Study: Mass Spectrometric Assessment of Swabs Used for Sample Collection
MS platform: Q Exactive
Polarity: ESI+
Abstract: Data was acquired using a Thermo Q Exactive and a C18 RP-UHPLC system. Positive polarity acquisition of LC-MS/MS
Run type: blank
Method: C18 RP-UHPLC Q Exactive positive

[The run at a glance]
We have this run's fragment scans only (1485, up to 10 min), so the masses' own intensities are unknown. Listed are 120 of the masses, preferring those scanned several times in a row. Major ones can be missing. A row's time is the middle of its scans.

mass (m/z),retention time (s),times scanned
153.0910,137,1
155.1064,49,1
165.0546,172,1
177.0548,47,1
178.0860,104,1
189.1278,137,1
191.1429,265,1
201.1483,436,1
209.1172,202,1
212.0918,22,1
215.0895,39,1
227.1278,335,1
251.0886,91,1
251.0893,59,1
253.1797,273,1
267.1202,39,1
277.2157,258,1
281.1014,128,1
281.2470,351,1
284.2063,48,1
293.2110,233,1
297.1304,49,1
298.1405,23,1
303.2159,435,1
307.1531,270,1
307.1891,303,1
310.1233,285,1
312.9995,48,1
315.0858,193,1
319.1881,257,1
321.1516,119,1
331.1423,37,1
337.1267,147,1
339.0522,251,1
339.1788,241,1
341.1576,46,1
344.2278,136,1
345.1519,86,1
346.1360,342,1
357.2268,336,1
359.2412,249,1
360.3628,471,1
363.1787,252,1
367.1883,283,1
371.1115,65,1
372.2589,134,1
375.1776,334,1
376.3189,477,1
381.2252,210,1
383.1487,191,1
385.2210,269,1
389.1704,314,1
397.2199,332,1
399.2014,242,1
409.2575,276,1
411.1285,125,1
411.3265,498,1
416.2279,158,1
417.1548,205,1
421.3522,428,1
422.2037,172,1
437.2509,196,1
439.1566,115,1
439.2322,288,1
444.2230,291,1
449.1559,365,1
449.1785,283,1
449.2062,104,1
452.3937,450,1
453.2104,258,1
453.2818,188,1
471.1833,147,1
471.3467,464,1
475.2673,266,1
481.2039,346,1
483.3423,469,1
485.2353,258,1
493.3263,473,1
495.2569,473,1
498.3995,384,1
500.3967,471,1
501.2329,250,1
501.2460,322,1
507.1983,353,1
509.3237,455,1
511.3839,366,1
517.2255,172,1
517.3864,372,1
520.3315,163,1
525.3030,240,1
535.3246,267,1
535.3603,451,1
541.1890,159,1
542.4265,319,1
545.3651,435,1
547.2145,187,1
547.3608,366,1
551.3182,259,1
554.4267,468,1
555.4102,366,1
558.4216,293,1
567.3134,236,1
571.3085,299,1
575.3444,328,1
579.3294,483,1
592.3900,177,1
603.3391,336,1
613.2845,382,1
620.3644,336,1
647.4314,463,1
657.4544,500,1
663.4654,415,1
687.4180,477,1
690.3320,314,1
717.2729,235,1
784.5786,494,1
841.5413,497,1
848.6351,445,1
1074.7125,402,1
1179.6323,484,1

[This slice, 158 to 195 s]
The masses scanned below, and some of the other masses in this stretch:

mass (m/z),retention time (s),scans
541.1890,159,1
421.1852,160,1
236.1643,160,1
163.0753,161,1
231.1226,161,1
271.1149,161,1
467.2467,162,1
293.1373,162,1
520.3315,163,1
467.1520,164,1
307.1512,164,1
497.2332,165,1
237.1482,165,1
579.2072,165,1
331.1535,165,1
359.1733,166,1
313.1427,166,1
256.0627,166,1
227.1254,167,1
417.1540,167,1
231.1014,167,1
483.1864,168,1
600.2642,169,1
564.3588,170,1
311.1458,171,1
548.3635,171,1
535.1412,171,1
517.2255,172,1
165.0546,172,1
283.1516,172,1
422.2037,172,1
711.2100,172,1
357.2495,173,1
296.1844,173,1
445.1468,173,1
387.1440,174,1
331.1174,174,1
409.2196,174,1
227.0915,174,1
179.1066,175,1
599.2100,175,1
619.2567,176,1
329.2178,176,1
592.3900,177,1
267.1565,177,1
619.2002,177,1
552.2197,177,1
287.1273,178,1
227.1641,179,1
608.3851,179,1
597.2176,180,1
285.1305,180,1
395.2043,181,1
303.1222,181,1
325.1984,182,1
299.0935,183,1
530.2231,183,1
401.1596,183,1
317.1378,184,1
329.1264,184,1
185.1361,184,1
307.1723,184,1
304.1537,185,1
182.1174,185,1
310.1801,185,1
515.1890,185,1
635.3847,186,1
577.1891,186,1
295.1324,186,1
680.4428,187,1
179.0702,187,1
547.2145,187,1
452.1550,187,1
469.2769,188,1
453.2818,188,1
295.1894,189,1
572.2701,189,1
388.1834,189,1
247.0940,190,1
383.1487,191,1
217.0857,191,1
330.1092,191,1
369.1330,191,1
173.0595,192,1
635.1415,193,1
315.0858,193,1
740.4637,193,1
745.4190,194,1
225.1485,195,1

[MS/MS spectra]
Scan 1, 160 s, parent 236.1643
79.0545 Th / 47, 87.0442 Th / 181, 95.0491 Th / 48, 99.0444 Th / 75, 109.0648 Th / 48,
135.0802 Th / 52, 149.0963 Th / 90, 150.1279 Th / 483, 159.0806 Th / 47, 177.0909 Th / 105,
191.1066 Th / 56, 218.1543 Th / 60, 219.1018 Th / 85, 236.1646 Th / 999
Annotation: Ion formula C14H22NO2+; adduct and structure open.
Annotated peaks:
79.0545 C6H7+ loss of C8H15NO2
87.0442 C4H7O2+ loss of C10H15N
95.0491 C6H7O+ loss of C8H15NO
99.0444 C5H7O2+ loss of C9H15N
109.0648 C7H9O+ loss of C7H13NO
135.0802 C9H11O+ loss of C5H11NO
149.0963 C10H13O+ loss of C4H9NO
150.1279 C10H16N+ loss of C4H6O2
159.0806 C11H11O+
177.0909 C11H13O2+ loss of C3H9N
191.1066 C12H15O2+ loss of C2H7N
218.1543 C14H20NO+ loss of H2O
236.1646 C14H22NO2+ (precursor)

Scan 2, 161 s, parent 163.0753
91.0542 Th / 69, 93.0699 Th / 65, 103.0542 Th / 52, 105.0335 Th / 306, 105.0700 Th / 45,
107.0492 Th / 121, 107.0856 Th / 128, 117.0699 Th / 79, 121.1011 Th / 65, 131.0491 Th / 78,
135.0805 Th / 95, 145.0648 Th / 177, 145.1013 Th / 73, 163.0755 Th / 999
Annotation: Ion formula C10H11O2+; adduct and structure open. This scan alone may not settle the call.
Annotated peaks:
91.0542 C7H7+ loss of C3H4O2
93.0699 C7H9+ loss of C3H2O2
103.0542 C8H7+ loss of C2H4O2
105.0335 C7H5O+ loss of C3H6O
105.0700 C8H9+ loss of C2H2O2
107.0492 C7H7O+ loss of C3H4O
107.0856 C8H11+ loss of C2O2
117.0699 C9H9+ loss of CH2O2
131.0491 C9H7O+ loss of CH4O
135.0805 C9H11O+ loss of CO
145.0648 C10H9O+ loss of H2O
163.0755 C10H11O2+ (precursor)

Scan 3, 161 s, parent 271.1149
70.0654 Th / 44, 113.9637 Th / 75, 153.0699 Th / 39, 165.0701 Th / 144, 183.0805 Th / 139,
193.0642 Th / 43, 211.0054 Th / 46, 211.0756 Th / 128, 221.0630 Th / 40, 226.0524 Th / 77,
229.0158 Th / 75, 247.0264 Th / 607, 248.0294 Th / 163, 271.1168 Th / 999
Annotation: Ion formula probably C11H20NaO6+. This ion alone may not settle the call. Some main peaks are unassigned, so the spectrum may be mixed.

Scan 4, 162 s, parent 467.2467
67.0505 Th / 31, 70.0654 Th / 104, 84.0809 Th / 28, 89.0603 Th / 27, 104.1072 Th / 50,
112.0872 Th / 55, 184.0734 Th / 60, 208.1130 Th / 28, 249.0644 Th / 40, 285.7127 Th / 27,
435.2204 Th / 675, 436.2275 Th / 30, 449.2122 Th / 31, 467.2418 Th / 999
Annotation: Neutral losses: CH4O to 435.2204. Fragments with one fitting formula: 104.1072 C5H14NO+, 70.0654 C4H8N+. Commonly read as 70.0654 (proline immonium), though other structures fit. No confident formula. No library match.

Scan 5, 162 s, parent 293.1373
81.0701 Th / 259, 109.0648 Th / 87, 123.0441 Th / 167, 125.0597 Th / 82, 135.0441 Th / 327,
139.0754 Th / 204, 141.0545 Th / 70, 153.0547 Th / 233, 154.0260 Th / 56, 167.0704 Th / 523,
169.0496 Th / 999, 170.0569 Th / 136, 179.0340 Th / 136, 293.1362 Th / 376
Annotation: Ion formula probably C16H21O5+. Possibly formed in the source.
Annotated peaks:
81.0701 C6H9+
109.0648 C7H9O+ loss of C9H12O4
123.0441 C7H7O2+ loss of C9H14O3
125.0597 C7H9O2+ loss of C9H12O3
135.0441 C8H7O2+ loss of C8H14O3
139.0754 C8H11O2+ loss of C8H10O3
141.0545 C7H9O3+ loss of C9H12O2
153.0547 C8H9O3+ loss of C8H12O2
167.0704 C9H11O3+ loss of C7H10O2
169.0496 C8H9O4+ loss of C8H12O
170.0569 C8H10O4+•
179.0340 C9H7O4+ loss of C7H14O
293.1362 C16H21O5+ (precursor)

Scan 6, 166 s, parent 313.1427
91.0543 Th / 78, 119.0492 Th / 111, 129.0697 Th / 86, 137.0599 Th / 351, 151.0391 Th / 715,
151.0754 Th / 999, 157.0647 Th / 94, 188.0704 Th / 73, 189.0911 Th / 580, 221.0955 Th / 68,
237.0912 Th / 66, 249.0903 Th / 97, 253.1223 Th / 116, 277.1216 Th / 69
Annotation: Ion formula C19H21O4+; adduct and structure open.
Annotated peaks:
91.0543 C7H7+
119.0492 C8H7O+ loss of C11H14O3
129.0697 C10H9+ loss of C9H12O4
137.0599 C8H9O2+ loss of C11H12O2
151.0391 C8H7O3+ loss of C11H14O
151.0754 C9H11O2+ loss of C10H10O2
157.0647 C11H9O+ loss of C8H12O3
189.0911 C12H13O2+ loss of C7H8O2
221.0955 C16H13O+ loss of C3H8O3
237.0912 C16H13O2+ loss of C3H8O2
249.0903 C17H13O2+
253.1223 C17H17O2+ loss of C2H4O2
277.1216 C19H17O2+ loss of 2 H2O

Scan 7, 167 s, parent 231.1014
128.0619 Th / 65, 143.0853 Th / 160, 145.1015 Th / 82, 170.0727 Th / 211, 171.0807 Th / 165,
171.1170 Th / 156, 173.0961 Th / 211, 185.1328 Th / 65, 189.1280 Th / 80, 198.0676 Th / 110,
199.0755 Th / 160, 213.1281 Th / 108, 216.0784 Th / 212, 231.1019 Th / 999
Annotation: Ion formula C14H15O3+; adduct and structure open.
Annotated peaks:
128.0619 C10H8+•
143.0853 C11H11+ loss of C3H4O3
145.1015 C11H13+ loss of C3H2O3
170.0727 C12H10O+•
171.0807 C12H11O+ loss of C2H4O2
173.0961 C12H13O+ loss of C2H2O2
198.0676 C13H10O2+•
199.0755 C13H11O2+ loss of CH4O
216.0784 C13H12O3+•
231.1019 C14H15O3+ (precursor)

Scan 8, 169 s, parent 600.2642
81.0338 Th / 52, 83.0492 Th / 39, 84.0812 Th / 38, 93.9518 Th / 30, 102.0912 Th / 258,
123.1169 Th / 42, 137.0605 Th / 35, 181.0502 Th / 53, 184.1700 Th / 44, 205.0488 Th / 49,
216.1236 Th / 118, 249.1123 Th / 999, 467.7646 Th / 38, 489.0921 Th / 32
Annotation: Ion formula C28H42NO13+; adduct and structure open. Likely class: Lignan glycosides.
Annotated peaks:
81.0338 C5H5O+
123.1169 C9H15+
181.0502 C9H9O4+
184.1700 C11H22NO+
205.0488 C11H9O4+
216.1236 C10H18NO4+
249.1123 C14H17O4+

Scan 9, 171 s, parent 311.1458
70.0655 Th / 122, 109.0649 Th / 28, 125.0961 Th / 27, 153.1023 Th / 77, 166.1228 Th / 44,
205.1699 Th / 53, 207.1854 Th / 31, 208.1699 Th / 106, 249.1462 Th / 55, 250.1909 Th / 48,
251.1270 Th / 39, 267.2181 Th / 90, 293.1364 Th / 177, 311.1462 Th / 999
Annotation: Neutral losses: H2O to 293.1364. Fragments with one fitting formula: 125.0961 C8H13O+, 109.0649 C7H9O+, 70.0655 C4H8N+. Commonly read as 70.0655 (proline immonium), though other structures fit. No confident formula. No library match.

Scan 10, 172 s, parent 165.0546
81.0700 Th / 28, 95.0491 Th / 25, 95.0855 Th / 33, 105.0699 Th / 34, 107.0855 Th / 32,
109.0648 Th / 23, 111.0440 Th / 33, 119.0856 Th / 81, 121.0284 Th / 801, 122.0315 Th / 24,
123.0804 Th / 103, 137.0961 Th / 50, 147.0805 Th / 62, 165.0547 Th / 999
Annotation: Ion formula C9H9O3+; adduct and structure open.
Annotated peaks:
111.0440 C6H7O2+ loss of C3H2O
121.0284 C7H5O2+ loss of C2H4O
165.0547 C9H9O3+ (precursor)

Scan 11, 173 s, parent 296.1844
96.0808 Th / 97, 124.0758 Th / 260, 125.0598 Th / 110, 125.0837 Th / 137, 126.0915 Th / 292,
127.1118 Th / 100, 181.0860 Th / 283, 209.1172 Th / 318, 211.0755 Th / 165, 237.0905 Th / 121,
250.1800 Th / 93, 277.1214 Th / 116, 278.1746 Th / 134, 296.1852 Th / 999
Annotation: Ion formula probably C16H26NO4+.
Annotated peaks:
96.0808 C6H10N+
124.0758 C7H10NO+ loss of C9H16O3
125.0598 C7H9O2+ loss of C9H17NO2
126.0915 C7H12NO+ loss of C9H14O3
127.1118 C8H15O+ loss of C8H11NO3
181.0860 C10H13O3+ loss of C6H13NO
209.1172 C12H17O3+ loss of C4H9NO
250.1800 C15H24NO2+ loss of CH2O2
278.1746 C16H24NO3+ loss of H2O
296.1852 C16H26NO4+ (precursor)

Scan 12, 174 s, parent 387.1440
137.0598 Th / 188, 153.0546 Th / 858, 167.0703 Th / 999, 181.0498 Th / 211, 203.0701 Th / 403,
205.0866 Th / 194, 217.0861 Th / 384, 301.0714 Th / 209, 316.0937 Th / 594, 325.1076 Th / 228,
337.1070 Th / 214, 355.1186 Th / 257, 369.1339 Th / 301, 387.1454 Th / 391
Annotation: Ion formula C21H23O7+; adduct and structure open.
Annotated peaks:
137.0598 C8H9O2+
153.0546 C8H9O3+
167.0703 C9H11O3+
181.0498 C9H9O4+
203.0701 C12H11O3+ loss of C9H12O4
205.0866 C12H13O3+ loss of C9H10O4
217.0861 C13H13O3+ loss of C8H10O4
301.0714 C16H13O6+ loss of C5H10O
316.0937 C17H16O6+•
325.1076 C19H17O5+ loss of C2H6O2
337.1070 C20H17O5+
355.1186 C20H19O6+ loss of CH4O
369.1339 C21H21O6+ loss of H2O
387.1454 C21H23O7+ (precursor)

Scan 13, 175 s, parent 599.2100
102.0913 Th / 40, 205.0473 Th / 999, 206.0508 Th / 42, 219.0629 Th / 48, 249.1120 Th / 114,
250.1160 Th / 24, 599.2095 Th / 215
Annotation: C29H36NaO12+; most likely C29H36O12 as [M+Na]+. No structure assigned.
Annotated peaks:
205.0473 C9H10NaO4+
219.0629 C10H12NaO4+
249.1120 C14H17O4+
599.2095 C29H36NaO12+ (precursor)

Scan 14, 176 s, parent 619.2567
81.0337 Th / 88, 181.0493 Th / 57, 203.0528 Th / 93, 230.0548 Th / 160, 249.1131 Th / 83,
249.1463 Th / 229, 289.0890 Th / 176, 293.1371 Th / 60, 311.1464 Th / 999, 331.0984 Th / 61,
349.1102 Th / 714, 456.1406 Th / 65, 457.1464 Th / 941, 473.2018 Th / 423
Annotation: C26H44NaO15+; most likely C26H44O15 as [M+Na]+. No structure assigned.
Annotated peaks:
81.0337 C5H5O+
181.0493 C9H9O4+
203.0528 C6H12NaO6+
249.1131 C14H17O4+
249.1463 C13H22NaO3+
289.0890 C10H18NaO8+
293.1371 C14H22NaO5+
311.1464 C14H24NaO6+
349.1102 C12H22NaO10+

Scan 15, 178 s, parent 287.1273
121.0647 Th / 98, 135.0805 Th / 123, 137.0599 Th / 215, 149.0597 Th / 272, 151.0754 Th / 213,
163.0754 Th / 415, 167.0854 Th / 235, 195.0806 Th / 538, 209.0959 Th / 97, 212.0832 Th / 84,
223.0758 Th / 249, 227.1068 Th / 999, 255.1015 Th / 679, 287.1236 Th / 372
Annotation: C17H19O4+; most likely C17H18O4 as [M+H]+. No structure assigned. Likely class: Stilbenes.
Annotated peaks:
121.0647 C8H9O+ loss of C9H10O3
135.0805 C9H11O+ loss of C8H8O3
137.0599 C8H9O2+ loss of C9H10O2
149.0597 C9H9O2+ loss of C8H10O2
151.0754 C9H11O2+ loss of C8H8O2
163.0754 C10H11O2+ loss of C7H8O2
167.0854 C13H11+ loss of C4H8O4
195.0806 C14H11O+ loss of C3H8O3
209.0959 C15H13O+ loss of C2H6O3
223.0758 C15H11O2+
227.1068 C15H15O2+ loss of C2H4O2
255.1015 C16H15O3+ loss of CH4O

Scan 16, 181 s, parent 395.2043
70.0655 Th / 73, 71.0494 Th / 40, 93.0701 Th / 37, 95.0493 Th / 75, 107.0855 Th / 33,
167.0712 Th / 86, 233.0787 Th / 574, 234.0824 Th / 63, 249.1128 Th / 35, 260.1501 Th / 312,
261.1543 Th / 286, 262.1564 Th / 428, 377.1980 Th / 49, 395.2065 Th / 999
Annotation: Fragments with one fitting formula: 107.0855 C8H11+, 95.0493 C6H7O+, 93.0701 C7H9+, 71.0494 C4H7O+, 70.0655 C4H8N+. No confident formula. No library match.

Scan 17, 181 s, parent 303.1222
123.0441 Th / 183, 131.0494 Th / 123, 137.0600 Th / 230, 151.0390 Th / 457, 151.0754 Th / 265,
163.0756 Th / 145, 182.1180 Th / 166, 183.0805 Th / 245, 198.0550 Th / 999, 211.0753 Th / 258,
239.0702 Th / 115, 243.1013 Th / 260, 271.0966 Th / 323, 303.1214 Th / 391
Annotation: C17H19O5+; most likely C17H18O5 as [M+H]+. No structure assigned.
Annotated peaks:
123.0441 C7H7O2+ loss of C10H12O3
131.0494 C9H7O+ loss of C8H12O4
137.0600 C8H9O2+ loss of C9H10O3
151.0390 C8H7O3+ loss of C9H12O2
151.0754 C9H11O2+ loss of C8H8O3
163.0756 C10H11O2+ loss of C7H8O3
183.0805 C13H11O+ loss of C4H8O4
211.0753 C14H11O2+ loss of C3H8O3
239.0702 C15H11O3+
243.1013 C15H15O3+ loss of C2H4O2
271.0966 C16H15O4+ loss of CH4O
303.1214 C17H19O5+ (precursor)

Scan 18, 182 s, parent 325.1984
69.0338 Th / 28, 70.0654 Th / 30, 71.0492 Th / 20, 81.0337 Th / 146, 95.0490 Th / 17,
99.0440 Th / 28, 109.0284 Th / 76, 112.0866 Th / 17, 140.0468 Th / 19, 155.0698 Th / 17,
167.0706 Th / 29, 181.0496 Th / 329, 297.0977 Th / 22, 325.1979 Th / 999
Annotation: Fragments with one fitting formula: 112.0866 C5H10N3+, 109.0284 C6H5O2+, 99.0440 C5H7O2+, 81.0337 C5H5O+, 71.0492 C4H7O+, 70.0654 C4H8N+, 69.0338 C4H5O+. No confident formula. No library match.

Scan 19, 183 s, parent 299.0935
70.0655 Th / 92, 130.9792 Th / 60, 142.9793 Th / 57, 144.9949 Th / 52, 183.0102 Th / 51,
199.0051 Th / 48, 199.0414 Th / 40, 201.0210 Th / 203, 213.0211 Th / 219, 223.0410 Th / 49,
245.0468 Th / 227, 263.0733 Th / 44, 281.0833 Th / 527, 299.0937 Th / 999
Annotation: Probably not a sample metabolite as such: iron adduct ion, FeC13H23O4+.

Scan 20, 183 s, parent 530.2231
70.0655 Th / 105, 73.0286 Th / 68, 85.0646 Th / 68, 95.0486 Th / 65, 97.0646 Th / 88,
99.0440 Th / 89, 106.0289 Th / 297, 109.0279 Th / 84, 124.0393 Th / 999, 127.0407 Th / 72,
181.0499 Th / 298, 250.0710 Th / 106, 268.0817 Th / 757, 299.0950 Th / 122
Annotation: Ion formula probably C24H36NO12+.
Annotated peaks:
70.0655 C4H8N+
73.0286 C3H5O2+
85.0646 C5H9O+
95.0486 C6H7O+
97.0646 C6H9O+
99.0440 C5H7O2+
106.0289 C6H4NO+
109.0279 C6H5O2+
124.0393 C6H6NO2+
181.0499 C9H9O4+
250.0710 C12H12NO5+
268.0817 C12H14NO6+

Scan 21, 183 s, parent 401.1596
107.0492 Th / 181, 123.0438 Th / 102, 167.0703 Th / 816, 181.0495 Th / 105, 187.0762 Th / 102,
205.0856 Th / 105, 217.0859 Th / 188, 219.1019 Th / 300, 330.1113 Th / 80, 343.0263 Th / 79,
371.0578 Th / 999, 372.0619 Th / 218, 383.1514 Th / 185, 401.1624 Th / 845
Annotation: Fragments with one fitting formula: 107.0492 C7H7O+. No confident formula. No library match.

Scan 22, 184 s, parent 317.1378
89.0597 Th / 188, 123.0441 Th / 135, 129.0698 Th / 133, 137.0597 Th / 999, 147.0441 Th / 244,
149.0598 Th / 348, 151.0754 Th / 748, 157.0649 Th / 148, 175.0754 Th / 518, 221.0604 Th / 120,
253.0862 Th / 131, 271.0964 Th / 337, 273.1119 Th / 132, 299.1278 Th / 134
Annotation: Ion formula C18H21O5+; adduct and structure open.
Annotated peaks:
123.0441 C7H7O2+ loss of C11H14O3
129.0698 C10H9+ loss of C8H12O5
137.0597 C8H9O2+ loss of C10H12O3
147.0441 C9H7O2+ loss of C9H14O3
149.0598 C9H9O2+ loss of C9H12O3
151.0754 C9H11O2+ loss of C9H10O3
157.0649 C11H9O+ loss of C7H12O4
175.0754 C11H11O2+ loss of C7H10O3
221.0604 C15H9O2+
253.0862 C16H13O3+
271.0964 C16H15O4+ loss of C2H6O
273.1119 C16H17O4+ loss of C2H4O
299.1278 C18H19O4+ loss of H2O

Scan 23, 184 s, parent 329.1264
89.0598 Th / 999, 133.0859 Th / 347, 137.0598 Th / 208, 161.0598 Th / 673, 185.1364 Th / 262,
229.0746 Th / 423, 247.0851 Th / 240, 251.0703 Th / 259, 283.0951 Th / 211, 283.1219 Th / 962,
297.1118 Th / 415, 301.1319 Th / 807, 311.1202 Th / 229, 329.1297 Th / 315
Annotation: Neutral losses: CO to 301.1319, CH2O2 to 283.1219. Fragments with one fitting formula: 133.0859 C6H13O3+, 89.0598 C4H9O2+. Commonly read as 133.0859 (polyethylene glycol unit), 89.0598 (polyethylene glycol unit), though other structures fit. Candidate ion formulas, none certain: C15H22ClN2O4+, score 0.11. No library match.

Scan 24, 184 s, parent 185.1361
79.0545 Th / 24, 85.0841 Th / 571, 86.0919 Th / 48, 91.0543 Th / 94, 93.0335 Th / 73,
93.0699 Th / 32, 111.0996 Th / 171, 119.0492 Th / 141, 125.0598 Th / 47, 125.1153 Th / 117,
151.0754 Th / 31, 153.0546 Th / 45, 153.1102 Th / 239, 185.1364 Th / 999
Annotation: Neutral losses: CH4O to 153.1102, C2H4O2 to 125.1153. No confident formula. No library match.

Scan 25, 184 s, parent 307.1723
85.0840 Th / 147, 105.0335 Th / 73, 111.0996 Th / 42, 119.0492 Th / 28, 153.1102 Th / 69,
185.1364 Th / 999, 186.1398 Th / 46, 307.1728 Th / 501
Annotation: Candidate ion formulas, none certain: C18H27O2S+, score 0.50. The first would be C18H26O2S as [M+H]+. If C18H27O2S+: fragments: 185.1364 C11H21S+, 105.0335 C7H5O+. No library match.

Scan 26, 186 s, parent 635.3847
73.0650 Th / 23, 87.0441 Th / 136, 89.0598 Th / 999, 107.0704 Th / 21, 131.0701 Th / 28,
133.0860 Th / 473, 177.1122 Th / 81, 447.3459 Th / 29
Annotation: Likely HO-PEG14-OH, OCCOCCOCCOCCOCCOCCOCCOCCOCCOCCOCCOCCOCCOCCO or a close isomer (C28H58O15, [M+H]+). Likely class: Organooxygen compounds.
Annotated peaks:
87.0441 C4H7O2+
89.0598 C4H9O2+
133.0860 C6H13O3+
177.1122 C8H17O4+
Chance of each structure for C28H58O15 [M+H]+:
HO-PEG14-OH, OCCOCCOCCOCCOCCOCCOCCOCCOCCOCCOCCOCCOCCOCCO, p=0.42
not listed, p=0.58

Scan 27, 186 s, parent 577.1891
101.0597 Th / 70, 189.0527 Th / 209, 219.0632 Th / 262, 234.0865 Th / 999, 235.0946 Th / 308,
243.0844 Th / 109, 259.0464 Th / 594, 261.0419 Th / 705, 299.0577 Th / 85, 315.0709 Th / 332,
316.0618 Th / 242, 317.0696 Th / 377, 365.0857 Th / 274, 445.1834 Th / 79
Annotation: C26H34NaO13+; most likely C26H34O13 as [M+Na]+. No structure assigned. This scan alone may not settle the call.
Annotated peaks:
101.0597 C5H9O2+
189.0527 C9H10NaO3+
219.0632 C10H12NaO4+
234.0865 C11H15NaO4+•
235.0946 C11H16NaO4+
243.0844 C9H16NaO6+
299.0577 C7H16NaO11+
315.0709 C13H15O9+
445.1834 C22H30NaO8+ loss of C4H4O5
Chance of each structure for C26H34O13 [M+Na]+:
COc1cc(C(=O)OCC2OC(Oc3c(OC)cc(CCCO)cc3OC)C(O)C(O)C2O)cc(OC)c1O (in silico), p=0.18
not listed, p=0.82

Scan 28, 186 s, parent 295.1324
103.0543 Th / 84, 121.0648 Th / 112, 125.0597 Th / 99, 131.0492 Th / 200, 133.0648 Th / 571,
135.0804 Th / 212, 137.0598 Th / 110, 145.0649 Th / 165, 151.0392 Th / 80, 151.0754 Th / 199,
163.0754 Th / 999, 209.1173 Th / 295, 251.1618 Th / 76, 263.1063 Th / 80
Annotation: Ion formula probably C19H19O3+.
Annotated peaks:
103.0543 C8H7+ loss of C11H12O3
121.0648 C8H9O+ loss of C11H10O2
125.0597 C7H9O2+ loss of C12H10O
131.0492 C9H7O+ loss of C10H12O2
133.0648 C9H9O+ loss of C10H10O2
135.0804 C9H11O+ loss of C10H8O2
137.0598 C8H9O2+ loss of C11H10O
145.0649 C10H9O+ loss of C9H10O2
151.0392 C8H7O3+ loss of C11H12
151.0754 C9H11O2+ loss of C10H8O
163.0754 C10H11O2+ loss of C9H8O
263.1063 C18H15O2+ loss of CH4O

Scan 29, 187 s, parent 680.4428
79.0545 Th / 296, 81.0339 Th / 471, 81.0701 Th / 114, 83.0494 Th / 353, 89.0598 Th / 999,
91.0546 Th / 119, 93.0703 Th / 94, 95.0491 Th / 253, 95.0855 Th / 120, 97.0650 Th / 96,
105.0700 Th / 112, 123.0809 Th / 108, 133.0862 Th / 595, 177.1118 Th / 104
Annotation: Tentatively OCCOCCOCCOCCOCCOCCOCCCCOCCOCCOCCOCCOCCOCCOCCO or a related isomer (C30H62O15, [M+NH4]+). This scan alone may not settle the call.
Annotated peaks:
79.0545 C6H7+
81.0339 C5H5O+
81.0701 C6H9+
83.0494 C5H7O+
89.0598 C4H9O2+
91.0546 C7H7+
93.0703 C7H9+
95.0491 C6H7O+
95.0855 C7H11+
97.0650 C6H9O+
105.0700 C8H9+
123.0809 C8H11O+
133.0862 C6H13O3+
177.1118 C8H17O4+

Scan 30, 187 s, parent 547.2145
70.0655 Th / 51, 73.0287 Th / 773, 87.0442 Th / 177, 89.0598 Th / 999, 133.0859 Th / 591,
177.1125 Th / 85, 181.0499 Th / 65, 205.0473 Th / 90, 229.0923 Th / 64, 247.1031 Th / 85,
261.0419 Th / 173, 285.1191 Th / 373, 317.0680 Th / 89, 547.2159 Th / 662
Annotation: Ion formula probably C26H36NaO11+.
Annotated peaks:
73.0287 C3H5O2+
87.0442 C4H7O2+
89.0598 C4H9O2+
133.0859 C6H13O3+
177.1125 C8H17O4+
181.0499 C9H9O4+
205.0473 C9H10NaO4+
229.0923 C7H17O8+
285.1191 C10H21O9+
547.2159 C26H36NaO11+ (precursor)

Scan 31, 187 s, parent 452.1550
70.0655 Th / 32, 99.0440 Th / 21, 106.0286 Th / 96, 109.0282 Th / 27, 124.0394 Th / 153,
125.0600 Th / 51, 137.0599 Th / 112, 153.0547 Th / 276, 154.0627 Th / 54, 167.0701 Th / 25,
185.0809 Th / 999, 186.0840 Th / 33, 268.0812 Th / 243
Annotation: C21H26NO10+; most likely C21H25NO10 as [M+H]+. No structure assigned.
Annotated peaks:
106.0286 C6H4NO+
124.0394 C6H6NO2+
125.0600 C7H9O2+
137.0599 C8H9O2+
153.0547 C8H9O3+
185.0809 C9H13O4+
268.0812 C12H14NO6+ loss of C9H12O4
Chance of each structure for C21H25NO10 [M+H]+:
COc1cc(OC2OC(COC(=O)c3cccnc3)C(O)C(O)C2O)cc(OC)c1OC (in silico), p=0.22
not listed, p=0.78

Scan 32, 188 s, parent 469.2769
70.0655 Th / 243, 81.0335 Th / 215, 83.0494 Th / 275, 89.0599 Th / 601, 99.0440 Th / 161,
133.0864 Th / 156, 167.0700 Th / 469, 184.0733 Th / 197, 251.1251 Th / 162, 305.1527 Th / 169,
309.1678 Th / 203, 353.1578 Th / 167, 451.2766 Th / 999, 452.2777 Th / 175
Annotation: Fragments with one fitting formula: 133.0864 C6H13O3+, 99.0440 C5H7O2+, 89.0599 C4H9O2+, 83.0494 C5H7O+, 81.0335 C5H5O+, 70.0655 C4H8N+. Commonly read as 133.0864 (polyethylene glycol unit), 89.0599 (polyethylene glycol unit), 70.0655 (proline immonium), though other structures fit. No confident formula. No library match.

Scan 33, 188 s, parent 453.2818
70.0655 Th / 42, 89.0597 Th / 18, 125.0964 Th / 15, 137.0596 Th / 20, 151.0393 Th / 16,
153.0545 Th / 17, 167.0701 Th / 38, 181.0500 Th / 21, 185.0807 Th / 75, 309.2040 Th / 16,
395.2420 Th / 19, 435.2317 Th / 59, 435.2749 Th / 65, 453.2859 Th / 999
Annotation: Fragments with one fitting formula: 153.0545 C8H9O3+, 125.0964 C8H13O+, 89.0597 C4H9O2+, 70.0655 C4H8N+. Commonly read as 89.0597 (polyethylene glycol unit), 70.0655 (proline immonium), though other structures fit. No confident formula. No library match.

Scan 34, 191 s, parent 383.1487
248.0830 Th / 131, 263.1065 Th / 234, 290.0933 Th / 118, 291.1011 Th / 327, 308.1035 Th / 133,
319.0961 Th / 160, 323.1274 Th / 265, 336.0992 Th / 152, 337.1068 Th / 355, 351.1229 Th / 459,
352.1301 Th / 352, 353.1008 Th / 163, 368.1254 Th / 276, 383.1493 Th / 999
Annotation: Ion formula C22H23O6+; adduct and structure open.
Annotated peaks:
248.0830 C17H12O2+•
263.1065 C18H15O2+ loss of C4H8O4
290.0933 C19H14O3+•
291.1011 C19H15O3+ loss of C3H8O3
308.1035 C19H16O4+•
319.0961 C20H15O4+
323.1274 C20H19O4+ loss of C2H4O2
336.0992 C20H16O5+•
337.1068 C20H17O5+ loss of C2H6O
351.1229 C21H19O5+ loss of CH4O
352.1301 C21H20O5+•
353.1008 C20H17O6+ loss of C2H6
368.1254 C21H20O6+•
383.1493 C22H23O6+ (precursor)

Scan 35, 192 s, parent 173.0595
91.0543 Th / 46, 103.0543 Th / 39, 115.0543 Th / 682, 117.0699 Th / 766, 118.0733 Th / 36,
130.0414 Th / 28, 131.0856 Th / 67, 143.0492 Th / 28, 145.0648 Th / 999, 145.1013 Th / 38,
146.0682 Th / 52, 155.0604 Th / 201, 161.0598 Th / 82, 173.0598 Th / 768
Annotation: Ion formula C11H9O2+; adduct and structure open.
Annotated peaks:
91.0543 C7H7+ loss of C4H2O2
115.0543 C9H7+ loss of C2H2O2
117.0699 C9H9+ loss of C2O2
145.0648 C10H9O+ loss of CO
173.0598 C11H9O2+ (precursor)

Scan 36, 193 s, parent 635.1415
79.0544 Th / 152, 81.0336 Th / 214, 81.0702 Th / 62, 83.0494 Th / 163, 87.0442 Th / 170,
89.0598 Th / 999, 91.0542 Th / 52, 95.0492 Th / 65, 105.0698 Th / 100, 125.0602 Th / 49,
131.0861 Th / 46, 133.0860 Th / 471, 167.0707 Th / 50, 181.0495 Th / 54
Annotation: Fragments with one fitting formula: 133.0860 C6H13O3+, 105.0698 C8H9+, 95.0492 C6H7O+, 91.0542 C7H7+, 89.0598 C4H9O2+, 87.0442 C4H7O2+, 83.0494 C5H7O+, 81.0702 C6H9+, 81.0336 C5H5O+, 79.0544 C6H7+. Commonly read as 133.0860 (polyethylene glycol unit), 89.0598 (polyethylene glycol unit), though other structures fit. Candidate ion formulas, none certain: C20H31N2O21+, score 0.22; C32H27O14+, score 0.19; C29H31O14S+, score 0.08. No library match.

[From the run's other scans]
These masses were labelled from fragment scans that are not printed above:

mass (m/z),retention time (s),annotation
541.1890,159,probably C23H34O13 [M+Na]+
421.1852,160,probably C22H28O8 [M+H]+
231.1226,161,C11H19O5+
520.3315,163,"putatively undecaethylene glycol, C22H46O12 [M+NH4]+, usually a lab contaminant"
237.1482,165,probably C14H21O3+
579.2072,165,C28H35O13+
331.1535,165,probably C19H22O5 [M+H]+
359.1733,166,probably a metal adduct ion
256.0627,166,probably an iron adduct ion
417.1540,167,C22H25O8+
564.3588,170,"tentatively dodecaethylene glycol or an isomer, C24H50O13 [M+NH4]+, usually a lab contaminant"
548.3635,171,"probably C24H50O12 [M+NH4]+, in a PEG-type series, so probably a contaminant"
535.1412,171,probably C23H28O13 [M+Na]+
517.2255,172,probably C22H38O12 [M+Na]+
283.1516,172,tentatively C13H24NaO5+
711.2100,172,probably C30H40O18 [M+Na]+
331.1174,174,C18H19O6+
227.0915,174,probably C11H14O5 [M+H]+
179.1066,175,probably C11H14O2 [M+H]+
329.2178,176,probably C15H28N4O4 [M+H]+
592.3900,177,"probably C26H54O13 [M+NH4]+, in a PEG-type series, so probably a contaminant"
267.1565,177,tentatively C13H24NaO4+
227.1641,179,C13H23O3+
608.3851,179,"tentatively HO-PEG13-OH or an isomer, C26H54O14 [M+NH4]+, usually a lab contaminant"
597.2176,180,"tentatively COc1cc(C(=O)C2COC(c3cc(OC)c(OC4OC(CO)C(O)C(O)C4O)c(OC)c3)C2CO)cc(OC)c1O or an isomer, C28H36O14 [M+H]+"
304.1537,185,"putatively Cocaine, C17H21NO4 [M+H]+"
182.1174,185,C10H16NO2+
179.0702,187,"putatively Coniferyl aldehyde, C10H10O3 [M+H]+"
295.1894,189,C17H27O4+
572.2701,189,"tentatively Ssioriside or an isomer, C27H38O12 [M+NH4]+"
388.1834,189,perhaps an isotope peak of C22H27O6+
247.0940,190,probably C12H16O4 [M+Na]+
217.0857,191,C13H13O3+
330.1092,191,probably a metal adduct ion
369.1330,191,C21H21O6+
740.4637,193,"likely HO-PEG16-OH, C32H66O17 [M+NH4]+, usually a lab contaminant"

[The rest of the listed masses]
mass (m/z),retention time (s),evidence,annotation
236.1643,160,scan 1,C14H22NO2+
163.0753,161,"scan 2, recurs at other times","probably C10H11O2+ (perhaps background, or a peak's tail)"
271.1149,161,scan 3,tentatively C11H20NaO6+ (the spectrum may be mixed)
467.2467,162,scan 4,no label
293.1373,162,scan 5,tentatively C16H21O5+
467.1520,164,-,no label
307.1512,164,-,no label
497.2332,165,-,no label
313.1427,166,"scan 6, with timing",probably [M+H-H2O]+ of the molecule that gives 331.1535 (C19H22O5)
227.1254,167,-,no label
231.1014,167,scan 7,C14H15O3+
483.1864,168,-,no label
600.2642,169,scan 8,C28H42NO13+
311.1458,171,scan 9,no label
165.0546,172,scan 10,C9H9O3+
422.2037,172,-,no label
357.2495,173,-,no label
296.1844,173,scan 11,tentatively C16H26NO4+
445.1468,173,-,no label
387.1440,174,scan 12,C21H23O7+
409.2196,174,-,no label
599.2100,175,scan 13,probably C29H36O12 [M+Na]+
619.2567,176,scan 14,probably C26H44O15 [M+Na]+
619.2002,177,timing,probably [M+Na]+ of the molecule that gives 597.2176 (C28H36O14)
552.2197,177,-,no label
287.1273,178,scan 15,probably C17H18O4 [M+H]+
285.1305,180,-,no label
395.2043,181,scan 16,no label
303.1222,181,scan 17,probably C17H18O5 [M+H]+
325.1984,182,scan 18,no label
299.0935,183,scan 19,probably an iron adduct ion
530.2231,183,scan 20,tentatively C24H36NO12+
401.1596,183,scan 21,no label
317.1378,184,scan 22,C18H21O5+
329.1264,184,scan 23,no label
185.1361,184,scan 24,no label
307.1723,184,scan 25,no label
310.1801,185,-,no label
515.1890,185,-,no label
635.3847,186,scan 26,"likely HO-PEG14-OH or an isomer, C28H58O15 [M+H]+, usually a lab contaminant"
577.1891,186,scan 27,probably C26H34O13 [M+Na]+
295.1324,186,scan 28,tentatively C19H19O3+
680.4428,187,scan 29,"tentatively OCCOCCOCCOCCOCCOCCOCCCCOCCOCCOCCOCCOCCOCCOCCO or an isomer, C30H62O15 [M+NH4]+, usually a lab contaminant"
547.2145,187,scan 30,tentatively C26H36NaO11+
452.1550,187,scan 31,probably C21H25NO10 [M+H]+
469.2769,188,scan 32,no label
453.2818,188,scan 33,no label
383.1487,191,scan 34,C22H23O6+
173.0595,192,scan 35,C11H9O2+
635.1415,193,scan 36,no label
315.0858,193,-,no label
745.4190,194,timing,"probably [M+Na]+ of the molecule that gives 740.4637 (likely HO-PEG16-OH), usually a lab contaminant"
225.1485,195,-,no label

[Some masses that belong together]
- At 165 s, 2 masses probably come from one molecule, C19H22O5: 331.1535 [M+H]+ and 313.1427 [M+H-H2O]+.
- At 180 s, 2 masses probably come from one molecule, tentatively COc1cc(C(=O)C2COC(c3cc(OC)c(OC4OC(CO)C(O)C(O)C4O)c(OC)c3)C2CO)cc(OC)c1O or an isomer (C28H36O14): 597.2176 [M+H]+ and 619.2002 [M+Na]+.
- At 193 s, 2 masses probably come from one molecule, likely HO-PEG16-OH (C32H66O17), usually a lab contaminant: 740.4637 [M+NH4]+ and 745.4190 [M+Na]+.